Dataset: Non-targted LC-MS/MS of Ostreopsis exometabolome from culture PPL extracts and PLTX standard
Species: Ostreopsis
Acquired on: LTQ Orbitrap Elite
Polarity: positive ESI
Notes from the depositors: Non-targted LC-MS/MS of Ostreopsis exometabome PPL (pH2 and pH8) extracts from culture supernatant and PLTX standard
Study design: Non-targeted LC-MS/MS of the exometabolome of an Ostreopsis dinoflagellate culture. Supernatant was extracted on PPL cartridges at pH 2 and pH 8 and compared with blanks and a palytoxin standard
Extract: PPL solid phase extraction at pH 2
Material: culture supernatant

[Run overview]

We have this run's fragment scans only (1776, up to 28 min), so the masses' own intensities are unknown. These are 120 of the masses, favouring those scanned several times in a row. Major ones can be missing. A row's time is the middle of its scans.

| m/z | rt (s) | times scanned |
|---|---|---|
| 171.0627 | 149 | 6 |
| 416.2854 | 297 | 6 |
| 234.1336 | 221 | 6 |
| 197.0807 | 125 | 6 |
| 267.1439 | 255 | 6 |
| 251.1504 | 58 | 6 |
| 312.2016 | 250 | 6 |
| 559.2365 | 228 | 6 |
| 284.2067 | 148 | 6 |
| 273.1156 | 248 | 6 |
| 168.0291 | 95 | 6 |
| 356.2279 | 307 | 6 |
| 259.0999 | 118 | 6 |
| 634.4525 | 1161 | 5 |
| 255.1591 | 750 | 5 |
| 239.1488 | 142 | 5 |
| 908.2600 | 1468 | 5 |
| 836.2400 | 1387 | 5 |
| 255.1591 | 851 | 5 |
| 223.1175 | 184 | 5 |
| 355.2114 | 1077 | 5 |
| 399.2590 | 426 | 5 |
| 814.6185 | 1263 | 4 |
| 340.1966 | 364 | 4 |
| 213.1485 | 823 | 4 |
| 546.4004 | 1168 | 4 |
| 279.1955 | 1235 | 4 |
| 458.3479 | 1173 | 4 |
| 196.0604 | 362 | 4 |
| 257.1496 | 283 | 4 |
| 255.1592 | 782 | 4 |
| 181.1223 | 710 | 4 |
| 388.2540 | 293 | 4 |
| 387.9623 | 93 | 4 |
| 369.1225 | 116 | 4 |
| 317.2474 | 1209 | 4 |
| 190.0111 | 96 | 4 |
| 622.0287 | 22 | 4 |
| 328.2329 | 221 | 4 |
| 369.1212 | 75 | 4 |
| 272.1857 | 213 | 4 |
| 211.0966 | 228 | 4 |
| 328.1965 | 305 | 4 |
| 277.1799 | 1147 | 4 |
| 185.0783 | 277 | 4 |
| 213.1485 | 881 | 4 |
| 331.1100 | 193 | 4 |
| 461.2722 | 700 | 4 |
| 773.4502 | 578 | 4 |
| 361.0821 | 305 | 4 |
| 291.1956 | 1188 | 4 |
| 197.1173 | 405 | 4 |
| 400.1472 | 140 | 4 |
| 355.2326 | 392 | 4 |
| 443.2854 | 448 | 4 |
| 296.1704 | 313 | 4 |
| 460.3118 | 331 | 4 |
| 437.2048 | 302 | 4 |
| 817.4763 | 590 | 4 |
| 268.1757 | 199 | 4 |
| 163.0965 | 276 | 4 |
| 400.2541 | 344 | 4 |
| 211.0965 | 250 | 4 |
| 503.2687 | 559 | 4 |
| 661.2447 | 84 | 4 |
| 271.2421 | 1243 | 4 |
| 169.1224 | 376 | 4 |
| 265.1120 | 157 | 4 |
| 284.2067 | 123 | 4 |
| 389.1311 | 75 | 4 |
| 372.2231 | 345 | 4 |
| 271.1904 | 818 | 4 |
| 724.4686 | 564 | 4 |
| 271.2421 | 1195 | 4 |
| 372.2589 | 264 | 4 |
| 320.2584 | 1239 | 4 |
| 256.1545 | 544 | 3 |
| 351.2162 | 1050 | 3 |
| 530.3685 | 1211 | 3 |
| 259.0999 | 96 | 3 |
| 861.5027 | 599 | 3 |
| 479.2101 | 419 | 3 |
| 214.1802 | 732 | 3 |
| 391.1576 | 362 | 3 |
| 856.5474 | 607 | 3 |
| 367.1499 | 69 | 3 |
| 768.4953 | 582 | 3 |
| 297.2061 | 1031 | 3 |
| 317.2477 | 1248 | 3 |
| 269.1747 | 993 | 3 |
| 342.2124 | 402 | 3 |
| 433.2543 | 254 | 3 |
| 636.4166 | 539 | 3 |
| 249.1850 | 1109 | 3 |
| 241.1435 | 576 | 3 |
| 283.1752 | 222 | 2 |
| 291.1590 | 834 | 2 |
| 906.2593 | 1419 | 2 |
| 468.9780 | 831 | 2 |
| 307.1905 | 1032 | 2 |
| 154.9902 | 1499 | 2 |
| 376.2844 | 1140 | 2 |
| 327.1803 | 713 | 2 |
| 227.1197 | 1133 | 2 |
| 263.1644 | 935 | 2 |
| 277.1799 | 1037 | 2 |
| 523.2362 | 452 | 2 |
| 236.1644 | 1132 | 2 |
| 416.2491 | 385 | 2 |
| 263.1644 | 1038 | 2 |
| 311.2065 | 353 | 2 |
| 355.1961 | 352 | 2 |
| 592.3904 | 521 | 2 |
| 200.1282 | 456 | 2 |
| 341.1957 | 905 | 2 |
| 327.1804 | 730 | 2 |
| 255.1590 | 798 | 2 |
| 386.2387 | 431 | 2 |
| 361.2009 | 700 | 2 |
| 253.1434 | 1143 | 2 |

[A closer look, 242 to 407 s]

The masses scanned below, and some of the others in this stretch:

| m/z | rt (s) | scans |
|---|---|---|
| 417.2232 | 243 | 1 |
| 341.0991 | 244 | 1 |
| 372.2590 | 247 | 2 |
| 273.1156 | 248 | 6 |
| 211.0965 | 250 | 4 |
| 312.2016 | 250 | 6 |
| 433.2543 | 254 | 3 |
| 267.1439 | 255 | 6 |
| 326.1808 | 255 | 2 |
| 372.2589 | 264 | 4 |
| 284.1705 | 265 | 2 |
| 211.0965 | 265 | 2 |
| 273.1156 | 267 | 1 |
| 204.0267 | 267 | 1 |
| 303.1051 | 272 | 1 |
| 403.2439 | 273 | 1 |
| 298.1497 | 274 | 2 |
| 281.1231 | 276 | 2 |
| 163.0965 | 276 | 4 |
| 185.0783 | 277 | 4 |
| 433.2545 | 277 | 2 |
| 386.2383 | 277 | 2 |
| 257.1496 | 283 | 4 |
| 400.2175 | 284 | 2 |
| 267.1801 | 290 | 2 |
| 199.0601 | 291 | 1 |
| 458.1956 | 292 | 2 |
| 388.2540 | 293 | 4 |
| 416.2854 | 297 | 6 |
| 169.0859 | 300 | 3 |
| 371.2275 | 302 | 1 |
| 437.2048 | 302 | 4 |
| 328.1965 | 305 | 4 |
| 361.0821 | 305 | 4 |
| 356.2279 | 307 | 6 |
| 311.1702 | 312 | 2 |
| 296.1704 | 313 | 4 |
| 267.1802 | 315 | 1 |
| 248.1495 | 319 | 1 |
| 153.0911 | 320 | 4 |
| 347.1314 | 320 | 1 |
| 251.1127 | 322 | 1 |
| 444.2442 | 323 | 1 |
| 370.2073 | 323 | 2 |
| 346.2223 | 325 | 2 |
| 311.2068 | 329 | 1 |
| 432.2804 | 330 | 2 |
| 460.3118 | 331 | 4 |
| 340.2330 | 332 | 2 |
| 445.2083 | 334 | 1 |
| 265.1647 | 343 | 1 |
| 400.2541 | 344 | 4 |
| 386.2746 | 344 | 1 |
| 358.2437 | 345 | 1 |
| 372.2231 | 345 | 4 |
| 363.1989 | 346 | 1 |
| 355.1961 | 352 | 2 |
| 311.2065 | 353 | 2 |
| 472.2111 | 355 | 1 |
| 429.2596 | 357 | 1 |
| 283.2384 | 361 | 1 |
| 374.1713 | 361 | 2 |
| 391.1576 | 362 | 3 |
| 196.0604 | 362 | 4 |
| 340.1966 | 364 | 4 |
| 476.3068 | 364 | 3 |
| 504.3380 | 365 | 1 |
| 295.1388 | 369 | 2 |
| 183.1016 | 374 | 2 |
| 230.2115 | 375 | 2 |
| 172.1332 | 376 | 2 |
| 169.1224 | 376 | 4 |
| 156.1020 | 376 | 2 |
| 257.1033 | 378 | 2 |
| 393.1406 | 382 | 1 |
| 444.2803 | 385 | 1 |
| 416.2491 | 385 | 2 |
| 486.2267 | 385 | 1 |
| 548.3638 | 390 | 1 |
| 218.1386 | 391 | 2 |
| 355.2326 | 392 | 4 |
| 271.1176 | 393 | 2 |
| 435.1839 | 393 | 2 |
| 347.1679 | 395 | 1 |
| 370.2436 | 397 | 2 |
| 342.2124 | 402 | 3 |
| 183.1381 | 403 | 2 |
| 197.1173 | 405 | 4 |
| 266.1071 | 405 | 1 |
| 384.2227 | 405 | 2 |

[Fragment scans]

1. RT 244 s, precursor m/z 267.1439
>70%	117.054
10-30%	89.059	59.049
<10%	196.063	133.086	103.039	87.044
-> Likely formula C11H22O7 ([M+H]+, ion C11H23O7+). Confidence 1.00. Class: Carboxylic acids and derivatives.
Annotated peaks:
  59.049: C3H7O+
  89.059: C4H9O2+
  117.054: C5H9O3+
  133.086: C6H13O3+
Candidates for C11H22O7 [M+H]+, with the chance of each:
  COC(=O)COCCOCCOCCOCCO, p=0.26
  none of these, p=0.74

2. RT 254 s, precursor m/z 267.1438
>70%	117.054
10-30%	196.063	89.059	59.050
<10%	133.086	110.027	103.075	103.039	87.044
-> Likely formula C11H22O7 ([M+H]+, ion C11H23O7+). Confidence 0.97. Class: Carboxylic acids and derivatives.
Annotated peaks:
  59.050: C3H7O+
  89.059: C4H9O2+
  117.054: C5H9O3+
  133.086: C6H13O3+
Candidates for C11H22O7 [M+H]+, with the chance of each:
  COC(=O)COCCOCCOCCOCCO, p=0.37
  none of these, p=0.63

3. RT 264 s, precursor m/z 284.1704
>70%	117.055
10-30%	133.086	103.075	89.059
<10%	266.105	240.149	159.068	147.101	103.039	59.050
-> Likely formula C11H22O7 ([M+NH4]+, ion C11H26NO7+). Confidence 0.95. Class: Carboxylic acids and derivatives.
Annotated peaks:
  59.050: C3H7O+
  89.059: C4H9O2+
  103.039: C4H7O3+
  103.075: C5H11O2+
  117.055: C5H9O3+
  133.086: C6H13O3+
  147.101: C7H15O3+

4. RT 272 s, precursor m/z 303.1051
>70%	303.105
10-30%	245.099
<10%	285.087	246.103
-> Likely formula C11H20O8 ([M+Na]+, ion C11H20NaO8+). Confidence 0.99.
Annotated peaks:
  245.099: C9H18NaO6+ loss of C2H2O2
  303.105: C11H20NaO8+ (precursor)
Candidates for C11H20O8 [M+Na]+, with the chance of each:
  COC(=O)COCCOCCOCCOCC(=O)O, p=0.23
  none of these, p=0.77

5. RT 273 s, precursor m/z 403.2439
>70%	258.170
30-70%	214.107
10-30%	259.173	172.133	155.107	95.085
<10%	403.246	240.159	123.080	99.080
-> Formula only (level 4): C19H34N2O7, [M+H]+.
Annotated peaks:
  95.085: C7H11+
  99.080: C6H11O+
  123.080: C8H11O+
  155.107: C9H15O2+
  172.133: C9H18NO2+
  214.107: C10H16NO4+
  240.159: C13H22NO3+
  258.170: C13H24NO4+
  403.246: C19H35N2O7+ (precursor)

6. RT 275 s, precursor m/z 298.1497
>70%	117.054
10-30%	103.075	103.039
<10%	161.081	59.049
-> Elutes with scan 4, and together they fit one molecule, C11H20O8, as [M+Na]+ there and [M+NH4]+ here. So this ion is probably C11H24NO8+.
Annotated peaks:
  59.049: C3H7O+
  103.039: C4H7O3+
  103.075: C5H11O2+
  117.054: C5H9O3+
  161.081: C7H13O4+

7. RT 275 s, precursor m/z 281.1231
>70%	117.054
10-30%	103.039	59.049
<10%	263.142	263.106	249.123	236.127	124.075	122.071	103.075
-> Appears at about the same time as scan 4, and the two masses fit one molecule, C11H20O8, as [M+Na]+ there and [M+H]+ here. The ion is then C11H21O8+.
Annotated peaks:
  59.049: C3H7O+
  103.039: C4H7O3+
  103.075: C5H11O2+
  117.054: C5H9O3+

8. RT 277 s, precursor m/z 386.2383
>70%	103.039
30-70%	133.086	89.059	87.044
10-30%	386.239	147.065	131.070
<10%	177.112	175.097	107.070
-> Likely formula C16H32O9 ([M+NH4]+, ion C16H36NO9+). Confidence 0.97. Class: Carboxylic acids and derivatives.
Annotated peaks:
  87.044: C4H7O2+
  89.059: C4H9O2+
  103.039: C4H7O3+
  107.070: C4H11O3+
  131.070: C6H11O3+
  133.086: C6H13O3+
  147.065: C6H11O4+
  175.097: C8H15O4+
  177.112: C8H17O4+
  386.239: C16H36NO9+ (precursor)
Candidates for C16H32O9 [M+NH4]+, with the chance of each:
  CCOC(=O)COCCOCCOCCOCCOCCOCCO, p=0.47
  COC(=O)CCOCCOCCOCCOCCOCCOCCO, p=0.04
  OCCOCCOCCOC=COCCOCCOCCOCCO (in silico), p=0.03
  none of these, p=0.46

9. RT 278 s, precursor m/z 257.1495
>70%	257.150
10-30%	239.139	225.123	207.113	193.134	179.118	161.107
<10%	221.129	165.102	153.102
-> Likely formula C12H20N2O4 ([M+H]+, ion C12H21N2O4+). Confidence 0.99.
Annotated peaks:
  153.102: C8H13N2O+
  161.107: C10H13N2+
  165.102: C9H13N2O+ loss of C3H8O3
  179.118: C10H15N2O+ loss of C2H6O3
  193.134: C11H17N2O+ loss of CH2O2 + H2O
  207.113: C11H15N2O2+
  221.129: C12H17N2O2+ loss of 2 H2O
  225.123: C11H17N2O3+ loss of CH4O
  239.139: C12H19N2O3+ loss of H2O
  257.150: C12H21N2O4+ (precursor)

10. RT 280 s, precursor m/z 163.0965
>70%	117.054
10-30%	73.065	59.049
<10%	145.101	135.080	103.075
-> Likely formula C7H14O4 ([M+H]+, ion C7H15O4+). Confidence 0.99.
Annotated peaks:
  59.049: C3H7O+
  73.065: C4H9O+ loss of C3H6O3
  103.075: C5H11O2+ loss of C2H4O2
  117.054: C5H9O3+ loss of C2H6O

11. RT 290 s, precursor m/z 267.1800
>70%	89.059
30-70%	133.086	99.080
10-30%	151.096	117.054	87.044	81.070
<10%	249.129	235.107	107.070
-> Likely formula C12H26O6 ([M+H]+, ion C12H27O6+). Confidence 0.98.
Annotated peaks:
  81.070: C6H9+
  87.044: C4H7O2+
  89.059: C4H9O2+
  99.080: C6H11O+
  107.070: C4H11O3+
  117.054: C5H9O3+
  133.086: C6H13O3+
  151.096: C6H15O4+

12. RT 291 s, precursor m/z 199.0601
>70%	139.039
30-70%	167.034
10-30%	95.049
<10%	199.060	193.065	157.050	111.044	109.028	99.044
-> Likely formula C9H10O5 ([M+H]+, ion C9H11O5+). Confidence 0.88.
Annotated peaks:
  95.049: C6H7O+
  109.028: C6H5O2+ loss of C3H6O3
  139.039: C7H7O3+ loss of C2H4O2
  157.050: C7H9O4+ loss of C2H2O
  167.034: C8H7O4+ loss of CH4O
  199.060: C9H11O5+ (precursor)

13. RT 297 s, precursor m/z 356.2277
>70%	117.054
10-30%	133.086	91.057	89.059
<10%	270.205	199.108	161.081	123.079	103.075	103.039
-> Likely formula C15H30O8 ([M+NH4]+, ion C15H34NO8+). Confidence 0.94. Class: Carboxylic acids and derivatives.
Annotated peaks:
  89.059: C4H9O2+
  103.039: C4H7O3+
  103.075: C5H11O2+
  117.054: C5H9O3+
  133.086: C6H13O3+
  161.081: C7H13O4+
Candidates for C15H30O8 [M+NH4]+, with the chance of each:
  CCOCCOCCOCCOCCOCCOCC(=O)OC, p=0.44
  CCOC(=O)CCOCCOCCOCCOCCOCCO, p=0.03
  none of these, p=0.53

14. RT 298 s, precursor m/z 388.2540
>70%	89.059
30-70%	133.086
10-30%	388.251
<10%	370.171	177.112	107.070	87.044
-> Octaethylene glycol, OCCOCCOCCOCCOCCOCCOCCOCCO; C16H34O9, [M+NH4]+. No standard was run. Confidence 0.91. Class: Organooxygen compounds.
Annotated peaks:
  89.059: C4H9O2+
  107.070: C4H11O3+
  133.086: C6H13O3+
  177.112: C8H17O4+
  388.251: C16H38NO9+ (precursor)
Candidates for C16H34O9 [M+NH4]+, with the chance of each:
  Octaethylene glycol, OCCOCCOCCOCCOCCOCCOCCOCCO, p=0.91
  none of these, p=0.09

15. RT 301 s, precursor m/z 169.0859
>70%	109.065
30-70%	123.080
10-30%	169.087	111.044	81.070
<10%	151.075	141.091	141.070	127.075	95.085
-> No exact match. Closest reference: Vanylglycol, COc1cc(C(O)CO)ccc1O ([M+H-H2O]+ 167.0703), shifted by +2.0157 (+H2). Ion formula C9H13O3+. Treat the relationship as a lead only.
Annotated peaks:
  81.070: C6H9+ loss of C3H4O3
  109.065: C7H9O+ loss of C2H4O2
  111.044: C6H7O2+ loss of C3H6O
  123.080: C8H11O+ loss of CH2O2
  127.075: C7H11O2+ loss of C2H2O
  151.075: C9H11O2+ loss of H2O
  169.087: C9H13O3+ (precursor)

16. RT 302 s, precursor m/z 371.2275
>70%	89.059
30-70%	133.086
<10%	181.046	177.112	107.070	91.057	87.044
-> Octaethylene glycol, OCCOCCOCCOCCOCCOCCOCCOCCO; C16H34O9, [M+H]+. No standard was run. Confidence 0.92. Class: Organooxygen compounds.
Annotated peaks:
  87.044: C4H7O2+
  89.059: C4H9O2+
  107.070: C4H11O3+
  133.086: C6H13O3+
Candidates for C16H34O9 [M+H]+, with the chance of each:
  Octaethylene glycol, OCCOCCOCCOCCOCCOCCOCCOCCO, p=0.92
  none of these, p=0.08

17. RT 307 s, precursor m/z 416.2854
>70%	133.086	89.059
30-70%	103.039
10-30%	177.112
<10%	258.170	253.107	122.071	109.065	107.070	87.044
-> Likely formula C18H38O9 ([M+NH4]+, ion C18H42NO9+). Confidence 0.92. Class: Organooxygen compounds.
Annotated peaks:
  87.044: C4H7O2+
  89.059: C4H9O2+
  103.039: C4H7O3+
  107.070: C4H11O3+
  109.065: C7H9O+
  133.086: C6H13O3+
  177.112: C8H17O4+

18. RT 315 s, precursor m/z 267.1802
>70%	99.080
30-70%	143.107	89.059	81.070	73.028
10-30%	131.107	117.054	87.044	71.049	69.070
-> Likely formula C12H26O6 ([M+H]+, ion C12H27O6+). Confidence 0.90. Class: Organooxygen compounds.
Annotated peaks:
  69.070: C5H9+
  71.049: C4H7O+
  73.028: C3H5O2+
  81.070: C6H9+
  87.044: C4H7O2+
  89.059: C4H9O2+
  99.080: C6H11O+
  117.054: C5H9O3+
  131.107: C7H15O2+
  143.107: C8H15O2+
Candidates for C12H26O6 [M+H]+, with the chance of each:
  CCC(CO)(COCCO)COCCOCCO (in silico), p=0.09
  2-[2,2-bis(2-hydroxyethoxymethyl)butoxy]ethanol, CCC(COCCO)(COCCO)COCCO, p=0.03
  none of these, p=0.88

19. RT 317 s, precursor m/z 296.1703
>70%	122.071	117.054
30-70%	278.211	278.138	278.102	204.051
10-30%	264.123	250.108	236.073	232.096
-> Small ions: 122.071 C6H8N3+, 117.054 C5H9O3+. No formula scored well. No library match.

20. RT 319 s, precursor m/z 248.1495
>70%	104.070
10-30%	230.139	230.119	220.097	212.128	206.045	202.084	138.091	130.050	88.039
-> Likely formula C11H21NO5 ([M+H]+, ion C11H22NO5+). Confidence 0.81.
Annotated peaks:
  88.039: C3H6NO2+
  104.070: C4H10NO2+
  130.050: C5H8NO3+
  138.091: C8H12NO+
  212.128: C11H18NO3+ loss of 2 H2O
  230.139: C11H20NO4+ loss of H2O

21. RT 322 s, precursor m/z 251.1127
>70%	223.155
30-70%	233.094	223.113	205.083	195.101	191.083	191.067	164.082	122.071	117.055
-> Precursor loses C5H7NO3 to 122.071. Small ions: 122.071 C6H8N3+, 117.055 C5H9O3+. No formula scored well. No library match.

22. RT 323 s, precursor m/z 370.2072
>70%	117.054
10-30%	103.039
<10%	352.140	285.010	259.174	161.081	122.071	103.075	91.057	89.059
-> Likely formula C15H28O9 ([M+NH4]+, ion C15H32NO9+). Confidence 0.92. Class: Carboxylic acids and derivatives.
Annotated peaks:
  89.059: C4H9O2+
  103.039: C4H7O3+
  103.075: C5H11O2+
  117.054: C5H9O3+
  161.081: C7H13O4+

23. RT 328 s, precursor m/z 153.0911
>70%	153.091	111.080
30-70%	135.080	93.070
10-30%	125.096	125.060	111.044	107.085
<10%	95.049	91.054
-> Ion formula C9H13O2+; adduct and structure open. Confidence 1.00.
Annotated peaks:
  91.054: C7H7+ loss of C2H6O2
  93.070: C7H9+ loss of C2H4O2
  95.049: C6H7O+ loss of C3H6O
  107.085: C8H11+ loss of CH2O2
  111.044: C6H7O2+ loss of C3H6
  111.080: C7H11O+ loss of C2H2O
  125.060: C7H9O2+ loss of C2H4
  125.096: C8H13O+ loss of CO
  135.080: C9H11O+ loss of H2O
  153.091: C9H13O2+ (precursor)

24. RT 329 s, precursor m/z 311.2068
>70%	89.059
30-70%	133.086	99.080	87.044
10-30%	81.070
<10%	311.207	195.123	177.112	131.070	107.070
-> Likely formula C14H30O7 ([M+H]+, ion C14H31O7+). Confidence 0.96.
Annotated peaks:
  81.070: C6H9+
  87.044: C4H7O2+
  89.059: C4H9O2+
  99.080: C6H11O+
  107.070: C4H11O3+
  131.070: C6H11O3+
  133.086: C6H13O3+
  177.112: C8H17O4+
  195.123: C8H19O5+
  311.207: C14H31O7+ (precursor)
Candidates for C14H30O7 [M+H]+, with the chance of each:
  CCC(CO)(CO)COCCOCCOCCOCCO, p=0.49
  none of these, p=0.51

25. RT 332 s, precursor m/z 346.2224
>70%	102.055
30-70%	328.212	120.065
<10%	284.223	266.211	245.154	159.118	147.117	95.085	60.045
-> Likely formula C17H31NO6 ([M+H]+, ion C17H32NO6+). Confidence 0.73.
Annotated peaks:
  60.045: C2H6NO+
  95.085: C7H11+
  102.055: C4H8NO2+
  120.065: C4H10NO3+
  147.117: C11H15+
  159.118: C12H15+
  245.154: C16H21O2+
  266.211: C16H28NO2+ loss of CH4O4
  284.223: C16H30NO3+ loss of CH2O3
  328.212: C17H30NO5+ loss of H2O

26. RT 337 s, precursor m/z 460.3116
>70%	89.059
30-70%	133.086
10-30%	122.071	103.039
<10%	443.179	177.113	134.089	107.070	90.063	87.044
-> Likely formula C20H42O10 ([M+NH4]+, ion C20H46NO10+). Confidence 0.94. Class: Organooxygen compounds.
Annotated peaks:
  87.044: C4H7O2+
  89.059: C4H9O2+
  103.039: C4H7O3+
  107.070: C4H11O3+
  133.086: C6H13O3+
  177.113: C8H17O4+
Candidates for C20H42O10 [M+NH4]+, with the chance of each:
  OCCOCCOCCOCCOCCCCOCCOCCOCCOCCO, p=0.48
  PEG-10EO, CCOCCOCCOCCOCCOCCOCCOCCOCCOCCO, p=0.08
  none of these, p=0.44

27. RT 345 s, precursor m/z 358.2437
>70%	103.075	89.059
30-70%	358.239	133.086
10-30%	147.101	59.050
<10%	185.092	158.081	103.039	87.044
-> Likely COCCOCCOCCOCCOCCOCCOCCO (C15H32O8, [M+NH4]+). Confidence 0.72. Class: Organooxygen compounds.
Annotated peaks:
  59.050: C3H7O+
  87.044: C4H7O2+
  89.059: C4H9O2+
  103.039: C4H7O3+
  103.075: C5H11O2+
  133.086: C6H13O3+
  147.101: C7H15O3+
  158.081: C7H12NO3+
Candidates for C15H32O8 [M+NH4]+, with the chance of each:
  COCCOCCOCCOCCOCCOCCOCCO, p=0.72
  none of these, p=0.28

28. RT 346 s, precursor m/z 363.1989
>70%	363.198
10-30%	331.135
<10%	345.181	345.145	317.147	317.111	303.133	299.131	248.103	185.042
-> Comes out with scan 27, and together they fit one molecule, C15H32O8, as [M+NH4]+ there and [M+Na]+ here. That would make the ion C15H32NaO8+.

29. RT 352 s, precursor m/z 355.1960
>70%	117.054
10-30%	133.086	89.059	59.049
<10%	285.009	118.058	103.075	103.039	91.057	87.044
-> [M+H]+ of C15H30O9; best candidate, uncertain: COC(=O)COCCOCCOCCOCCOCCOCCO. Confidence 0.62. Class: Carboxylic acids and derivatives.
Annotated peaks:
  59.049: C3H7O+
  89.059: C4H9O2+
  117.054: C5H9O3+
  133.086: C6H13O3+
Candidates for C15H30O9 [M+H]+, with the chance of each:
  COC(=O)COCCOCCOCCOCCOCCOCCO, p=0.62
  none of these, p=0.38

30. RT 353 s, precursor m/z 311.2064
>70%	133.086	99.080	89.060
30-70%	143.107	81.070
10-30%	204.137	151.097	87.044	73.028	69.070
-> Likely formula C14H30O7 ([M+H]+, ion C14H31O7+). Confidence 0.98.
Annotated peaks:
  69.070: C5H9+
  73.028: C3H5O2+
  81.070: C6H9+
  87.044: C4H7O2+
  89.060: C4H9O2+
  99.080: C6H11O+
  133.086: C6H13O3+
  143.107: C8H15O2+
  151.097: C6H15O4+
Candidates for C14H30O7 [M+H]+, with the chance of each:
  CCC(CO)(COCCO)COCCOCCOCCO (in silico), p=0.16
  CCC(CO)(CO)COCCOCCOCCOCCO, p=0.07
  none of these, p=0.77

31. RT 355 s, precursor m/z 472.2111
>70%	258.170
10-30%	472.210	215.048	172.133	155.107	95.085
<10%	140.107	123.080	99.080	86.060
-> Formula candidates: C29H30NO5+ 0.58; C21H34N3O7S+ 0.18. The first would be C29H29NO5 as [M+H]+. Under C29H30NO5+: fragments: 172.133 C9H18NO2+, 155.107 C9H15O2+, 140.107 C8H14NO+, 123.080 C8H11O+, 99.080 C6H11O+, 95.085 C7H11+, 86.060 C4H8NO+. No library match.

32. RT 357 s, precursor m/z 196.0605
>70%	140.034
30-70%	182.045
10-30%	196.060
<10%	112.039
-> Likely formula C9H9NO4 ([M+H]+, ion C9H10NO4+). Confidence 0.99. Class: Pyridines and derivatives.
Annotated peaks:
  140.034: C6H6NO3+ loss of C3H4O
  182.045: C8H8NO4+ loss of CH2
  196.060: C9H10NO4+ (precursor)
Candidates for C9H9NO4 [M+H]+, with the chance of each:
  COC(=O)c1cccc(C(=O)OC)n1, p=0.37
  none of these, p=0.63

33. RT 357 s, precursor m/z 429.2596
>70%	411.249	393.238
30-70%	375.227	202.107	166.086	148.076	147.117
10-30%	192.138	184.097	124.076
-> Likely formula C21H36N2O7 ([M+H]+, ion C21H37N2O7+). Confidence 0.96.
Annotated peaks:
  124.076: C7H10NO+
  147.117: C11H15+
  148.076: C9H10NO+
  166.086: C9H12NO2+
  184.097: C9H14NO3+
  192.138: C12H18NO+
  202.107: C9H16NO4+
  375.227: C21H31N2O4+ loss of 3 H2O
  393.238: C21H33N2O5+ loss of 2 H2O
  411.249: C21H35N2O6+ loss of H2O

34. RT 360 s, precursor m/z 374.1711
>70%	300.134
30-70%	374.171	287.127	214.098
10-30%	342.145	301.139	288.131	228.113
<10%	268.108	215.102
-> Likely formula C19H23N3O5 ([M+H]+, ion C19H24N3O5+). Confidence 0.95.
Annotated peaks:
  214.098: C12H12N3O+
  228.113: C13H14N3O+
  268.108: C15H14N3O2+
  300.134: C16H18N3O3+ loss of C3H6O2
  342.145: C18H20N3O4+ loss of CH4O
  374.171: C19H24N3O5+ (precursor)

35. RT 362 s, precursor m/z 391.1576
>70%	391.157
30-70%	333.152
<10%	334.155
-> Likely formula C15H28O10 ([M+Na]+, ion C15H28NaO10+). Confidence 0.97.
Annotated peaks:
  333.152: C13H26NaO8+ loss of C2H2O2
  391.157: C15H28NaO10+ (precursor)
Candidates for C15H28O10 [M+Na]+, with the chance of each:
  COC(=O)COCCOCCOCCOCCOCCOCC(=O)O, p=0.43
  none of these, p=0.57

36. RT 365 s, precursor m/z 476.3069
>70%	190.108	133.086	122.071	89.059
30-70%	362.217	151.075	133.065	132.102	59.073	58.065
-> Best ion formula, uncertain: C20H46NO11+. Confidence 0.65.
Annotated peaks:
  89.059: C4H9O2+
  133.065: C9H9O+
  133.086: C6H13O3+
  151.075: C9H11O2+
  190.108: C8H16NO4+
  362.217: C17H32NO7+

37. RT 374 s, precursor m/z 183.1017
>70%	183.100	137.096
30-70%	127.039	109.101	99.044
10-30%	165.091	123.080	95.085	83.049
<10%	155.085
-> Ion formula C10H15O3+; adduct and structure open. Confidence 1.00.
Annotated peaks:
  83.049: C5H7O+
  95.085: C7H11+ loss of C3H4O3
  99.044: C5H7O2+ loss of C5H8O
  109.101: C8H13+ loss of C2H2O3
  123.080: C8H11O+ loss of C2H4O2
  127.039: C6H7O3+ loss of C4H8
  137.096: C9H13O+ loss of CH2O2
  165.091: C10H13O2+ loss of H2O
  183.100: C10H15O3+ (precursor)

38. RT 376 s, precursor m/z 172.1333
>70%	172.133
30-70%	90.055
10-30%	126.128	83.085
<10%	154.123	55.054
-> Likely formula C9H17NO2 ([M+H]+, ion C9H18NO2+). Confidence 0.98. Class: Carboxylic acids and derivatives.
Annotated peaks:
  83.085: C6H11+ loss of C3H7NO2
  90.055: C3H8NO2+ loss of C6H10
  126.128: C8H16N+ loss of CH2O2
  154.123: C9H16NO+ loss of H2O
  172.133: C9H18NO2+ (precursor)
Candidates for C9H17NO2 [M+H]+, with the chance of each:
  N-cyclohexyl-2-hydroxypropanamide, CC(O)C(=O)NC1CCCCC1, p=0.30
  none of these, p=0.70

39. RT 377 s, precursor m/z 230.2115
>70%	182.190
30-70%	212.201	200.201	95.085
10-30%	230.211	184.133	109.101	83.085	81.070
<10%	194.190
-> Likely formula C13H27NO2 ([M+H]+, ion C13H28NO2+). Confidence 0.95.
Annotated peaks:
  81.070: C6H9+
  83.085: C6H11+
  95.085: C7H11+
  109.101: C8H13+
  182.190: C12H24N+ loss of CH4O2
  194.190: C13H24N+ loss of 2 H2O
  200.201: C12H26NO+ loss of CH2O
  212.201: C13H26NO+ loss of H2O
  230.211: C13H28NO2+ (precursor)

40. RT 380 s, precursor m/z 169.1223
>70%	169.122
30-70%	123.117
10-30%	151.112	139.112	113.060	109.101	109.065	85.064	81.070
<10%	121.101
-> Ion formula C10H17O2+; adduct and structure open. Confidence 1.00.
Annotated peaks:
  81.070: C6H9+ loss of C4H8O2
  85.064: C5H9O+ loss of C5H8O
  109.065: C7H9O+ loss of C3H8O
  109.101: C8H13+ loss of C2H4O2
  113.060: C6H9O2+ loss of C4H8
  121.101: C9H13+ loss of CH4O2
  123.117: C9H15+ loss of CH2O2
  139.112: C9H15O+ loss of CH2O
  151.112: C10H15O+ loss of H2O
  169.122: C10H17O2+ (precursor)

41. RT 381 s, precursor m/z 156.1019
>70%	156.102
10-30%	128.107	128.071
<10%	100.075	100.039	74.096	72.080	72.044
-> Ion formula C8H14NO2+; adduct and structure open. Confidence 0.99.
Annotated peaks:
  72.044: C3H6NO+ loss of C5H8O
  100.039: C4H6NO2+ loss of C4H8
  100.075: C5H10NO+ loss of C3H4O
  128.071: C6H10NO2+ loss of C2H4
  128.107: C7H14NO+ loss of CO
  156.102: C8H14NO2+ (precursor)

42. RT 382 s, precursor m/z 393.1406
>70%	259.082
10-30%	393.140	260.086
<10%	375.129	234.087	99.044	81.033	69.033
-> Likely formula C17H20N4O7 ([M+H]+, ion C17H21N4O7+). Confidence 0.95. Class: Pteridines and derivatives.
Annotated peaks:
  99.044: C5H7O2+
  259.082: C12H11N4O3+
  375.129: C17H19N4O6+ loss of H2O
  393.140: C17H21N4O7+ (precursor)
Candidates for C17H20N4O7 [M+H]+, with the chance of each:
  Cc1cc2nc3c(=O)[nH]c(=O)nc-3n(CC(O)C(O)C(O)CO)c2cc1CO, p=0.19
  Riboflavol, Cc1cc2nc3c(=O)n(O)c(=O)nc-3n(CC(O)C(O)C(O)CO)c2cc1C, p=0.16
  Cc1cc2c(nc3c(=O)[nH]c(=O)nc-3n2CC(O)C(O)C(O)CO)c(O)c1C (in silico), p=0.09
  Cc1cc2c(cc1C)[n+]([O-])c1c(=O)[nH]c(=O)nc-1n2CC(O)C(O)C(O)CO, p=0.05
  Cc1cc2nc3c(=O)[nH]c(=O)nc-3n(CC(O)C(O)C(O)CO)c2c(O)c1C (in silico), p=0.04
  none of these, p=0.47

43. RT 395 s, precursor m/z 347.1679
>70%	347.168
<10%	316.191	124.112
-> Ion formula C14H28NaO8+; adduct and structure open. This ion alone may not settle the call.

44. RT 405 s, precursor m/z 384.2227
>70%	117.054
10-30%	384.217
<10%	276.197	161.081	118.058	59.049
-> [M+NH4]+ of C16H30O9; best candidate, uncertain: CCOC(=O)CCOCCOCCOCCOCCOCC(=O)OC. Confidence 0.66. Class: Carboxylic acids and derivatives.
Annotated peaks:
  59.049: C3H7O+
  117.054: C5H9O3+
  161.081: C7H13O4+
Candidates for C16H30O9 [M+NH4]+, with the chance of each:
  CCOC(=O)CCOCCOCCOCCOCCOCC(=O)OC, p=0.66
  none of these, p=0.34

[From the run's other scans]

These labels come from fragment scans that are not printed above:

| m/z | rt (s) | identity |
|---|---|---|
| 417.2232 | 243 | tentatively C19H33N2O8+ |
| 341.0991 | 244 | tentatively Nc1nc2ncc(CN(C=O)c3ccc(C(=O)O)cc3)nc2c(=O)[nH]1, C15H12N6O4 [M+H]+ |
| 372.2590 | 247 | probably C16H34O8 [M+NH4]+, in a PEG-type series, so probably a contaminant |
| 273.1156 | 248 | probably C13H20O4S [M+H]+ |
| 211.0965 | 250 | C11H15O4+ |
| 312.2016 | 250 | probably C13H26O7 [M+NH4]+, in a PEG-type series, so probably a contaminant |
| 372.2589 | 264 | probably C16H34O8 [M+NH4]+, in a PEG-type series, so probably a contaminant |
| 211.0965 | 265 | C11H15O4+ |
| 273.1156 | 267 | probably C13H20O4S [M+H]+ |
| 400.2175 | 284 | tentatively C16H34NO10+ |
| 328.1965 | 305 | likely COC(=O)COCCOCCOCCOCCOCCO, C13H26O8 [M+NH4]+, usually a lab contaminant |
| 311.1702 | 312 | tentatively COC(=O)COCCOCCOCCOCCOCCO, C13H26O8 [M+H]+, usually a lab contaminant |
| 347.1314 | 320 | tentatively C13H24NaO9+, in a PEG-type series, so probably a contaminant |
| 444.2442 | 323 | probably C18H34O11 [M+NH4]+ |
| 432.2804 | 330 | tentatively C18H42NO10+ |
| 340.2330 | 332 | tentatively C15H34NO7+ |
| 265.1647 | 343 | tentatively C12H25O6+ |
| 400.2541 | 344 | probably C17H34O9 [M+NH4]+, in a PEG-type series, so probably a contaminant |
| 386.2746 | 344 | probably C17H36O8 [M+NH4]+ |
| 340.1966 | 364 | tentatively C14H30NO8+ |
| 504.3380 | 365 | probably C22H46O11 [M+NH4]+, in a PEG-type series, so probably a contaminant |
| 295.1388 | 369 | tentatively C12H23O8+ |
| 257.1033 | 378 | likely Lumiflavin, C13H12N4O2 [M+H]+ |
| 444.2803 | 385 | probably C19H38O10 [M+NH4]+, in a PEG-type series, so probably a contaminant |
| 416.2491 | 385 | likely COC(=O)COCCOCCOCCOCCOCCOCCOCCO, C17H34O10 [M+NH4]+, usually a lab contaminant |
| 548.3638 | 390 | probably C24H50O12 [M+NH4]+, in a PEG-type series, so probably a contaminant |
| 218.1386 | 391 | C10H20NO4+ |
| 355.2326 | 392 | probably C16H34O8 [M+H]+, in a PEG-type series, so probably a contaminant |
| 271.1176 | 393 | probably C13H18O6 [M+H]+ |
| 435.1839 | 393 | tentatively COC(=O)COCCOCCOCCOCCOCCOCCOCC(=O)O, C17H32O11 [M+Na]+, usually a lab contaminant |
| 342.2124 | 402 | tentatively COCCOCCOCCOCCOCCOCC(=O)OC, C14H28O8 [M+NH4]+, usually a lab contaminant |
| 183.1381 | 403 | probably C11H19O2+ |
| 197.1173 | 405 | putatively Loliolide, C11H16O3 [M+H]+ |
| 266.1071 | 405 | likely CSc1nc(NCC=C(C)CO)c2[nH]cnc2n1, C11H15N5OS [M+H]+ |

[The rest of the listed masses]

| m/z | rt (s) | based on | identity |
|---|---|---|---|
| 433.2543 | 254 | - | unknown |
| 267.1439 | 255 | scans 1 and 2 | probably C11H22O7 [M+H]+ |
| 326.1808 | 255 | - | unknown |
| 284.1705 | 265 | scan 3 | probably C11H22O7 [M+NH4]+, in a PEG-type series, so probably a contaminant |
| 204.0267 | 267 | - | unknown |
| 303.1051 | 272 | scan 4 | probably C11H20O8 [M+Na]+, in a PEG-type series, so probably a contaminant |
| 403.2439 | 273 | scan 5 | probably C19H34N2O7 [M+H]+ |
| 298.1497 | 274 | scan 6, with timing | probably [M+NH4]+ of the molecule that gives 303.1051 (C11H20O8), in a PEG-type series, so probably a contaminant |
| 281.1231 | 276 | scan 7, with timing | probably [M+H]+ of the molecule that gives 303.1051 (C11H20O8), in a PEG-type series, so probably a contaminant |
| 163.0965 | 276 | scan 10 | probably C7H14O4 [M+H]+ |
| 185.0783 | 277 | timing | probably [M+Na]+ of the molecule that gives 163.0965 (C7H14O4) |
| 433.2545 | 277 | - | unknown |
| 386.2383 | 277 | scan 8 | probably C16H32O9 [M+NH4]+ |
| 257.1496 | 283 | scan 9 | probably C12H20N2O4 [M+H]+ |
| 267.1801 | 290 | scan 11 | probably C12H26O6 [M+H]+, in a PEG-type series, so probably a contaminant |
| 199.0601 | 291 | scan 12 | probably C9H10O5 [M+H]+ |
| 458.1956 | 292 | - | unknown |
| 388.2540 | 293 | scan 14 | Octaethylene glycol, C16H34O9 [M+NH4]+, usually a lab contaminant |
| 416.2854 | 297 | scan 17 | probably C18H38O9 [M+NH4]+, in a PEG-type series, so probably a contaminant |
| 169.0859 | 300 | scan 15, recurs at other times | C9H13O3+ (perhaps background, or a peak's tail) |
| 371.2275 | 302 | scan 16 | Octaethylene glycol, C16H34O9 [M+H]+, usually a lab contaminant |
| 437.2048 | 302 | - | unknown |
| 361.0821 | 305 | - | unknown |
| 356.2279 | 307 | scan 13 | probably C15H30O8 [M+NH4]+, in a PEG-type series, so probably a contaminant |
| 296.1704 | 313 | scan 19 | unknown |
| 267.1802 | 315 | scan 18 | probably C12H26O6 [M+H]+, in a PEG-type series, so probably a contaminant |
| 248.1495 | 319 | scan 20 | probably C11H21NO5 [M+H]+ |
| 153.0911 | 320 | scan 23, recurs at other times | C9H13O2+ (perhaps background, or a peak's tail) |
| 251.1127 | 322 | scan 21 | unknown |
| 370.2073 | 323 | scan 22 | probably C15H28O9 [M+NH4]+ |
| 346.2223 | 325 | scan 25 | probably C17H31NO6 [M+H]+ |
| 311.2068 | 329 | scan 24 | probably C14H30O7 [M+H]+, in a PEG-type series, so probably a contaminant |
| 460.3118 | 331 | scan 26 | probably C20H42O10 [M+NH4]+, in a PEG-type series, so probably a contaminant |
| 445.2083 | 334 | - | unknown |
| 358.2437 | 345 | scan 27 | likely COCCOCCOCCOCCOCCOCCOCCO, C15H32O8 [M+NH4]+, usually a lab contaminant |
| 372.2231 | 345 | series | probably an ethoxylated polymer, in a series with steps of C2H4O |
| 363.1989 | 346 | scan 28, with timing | probably [M+Na]+ of the molecule that gives 358.2437 (likely COCCOCCOCCOCCOCCOCCOCCO), usually a lab contaminant |
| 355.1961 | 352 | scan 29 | tentatively COC(=O)COCCOCCOCCOCCOCCOCCO, C15H30O9 [M+H]+, usually a lab contaminant |
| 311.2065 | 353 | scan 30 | probably C14H30O7 [M+H]+, in a PEG-type series, so probably a contaminant |
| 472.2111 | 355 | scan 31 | unknown |
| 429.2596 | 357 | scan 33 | probably C21H36N2O7 [M+H]+ |
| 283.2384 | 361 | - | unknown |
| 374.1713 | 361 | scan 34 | probably C19H23N3O5 [M+H]+ |
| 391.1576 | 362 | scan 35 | probably C15H28O10 [M+Na]+, in a PEG-type series, so probably a contaminant |
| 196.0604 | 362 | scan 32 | probably C9H9NO4 [M+H]+ |
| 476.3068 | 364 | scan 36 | tentatively C20H46NO11+ |
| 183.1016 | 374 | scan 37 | C10H15O3+ |
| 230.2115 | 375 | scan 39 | probably C13H27NO2 [M+H]+ |
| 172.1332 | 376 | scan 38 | probably C9H17NO2 [M+H]+ |
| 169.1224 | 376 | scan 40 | C10H17O2+ |
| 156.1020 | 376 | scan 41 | C8H14NO2+ |
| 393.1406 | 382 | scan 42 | probably C17H20N4O7 [M+H]+ |
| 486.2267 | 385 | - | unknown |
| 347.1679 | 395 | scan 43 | probably C14H28NaO8+ |
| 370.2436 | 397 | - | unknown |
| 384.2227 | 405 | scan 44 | tentatively CCOC(=O)CCOCCOCCOCCOCCOCC(=O)OC, C16H30O9 [M+NH4]+, usually a lab contaminant |

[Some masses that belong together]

- At 272 s, 3 masses probably come from one molecule, C11H20O8, in a PEG-type series, so probably a contaminant: 303.1051 [M+Na]+, 281.1231 [M+H]+ and 298.1497 [M+NH4]+.
- At 276 s, 2 masses probably come from one molecule, C7H14O4: 163.0965 [M+H]+ and 185.0783 [M+Na]+.
- At 345 s, 2 masses probably come from one molecule, likely COCCOCCOCCOCCOCCOCCOCCO (C15H32O8), usually a lab contaminant: 358.2437 [M+NH4]+ and 363.1989 [M+Na]+.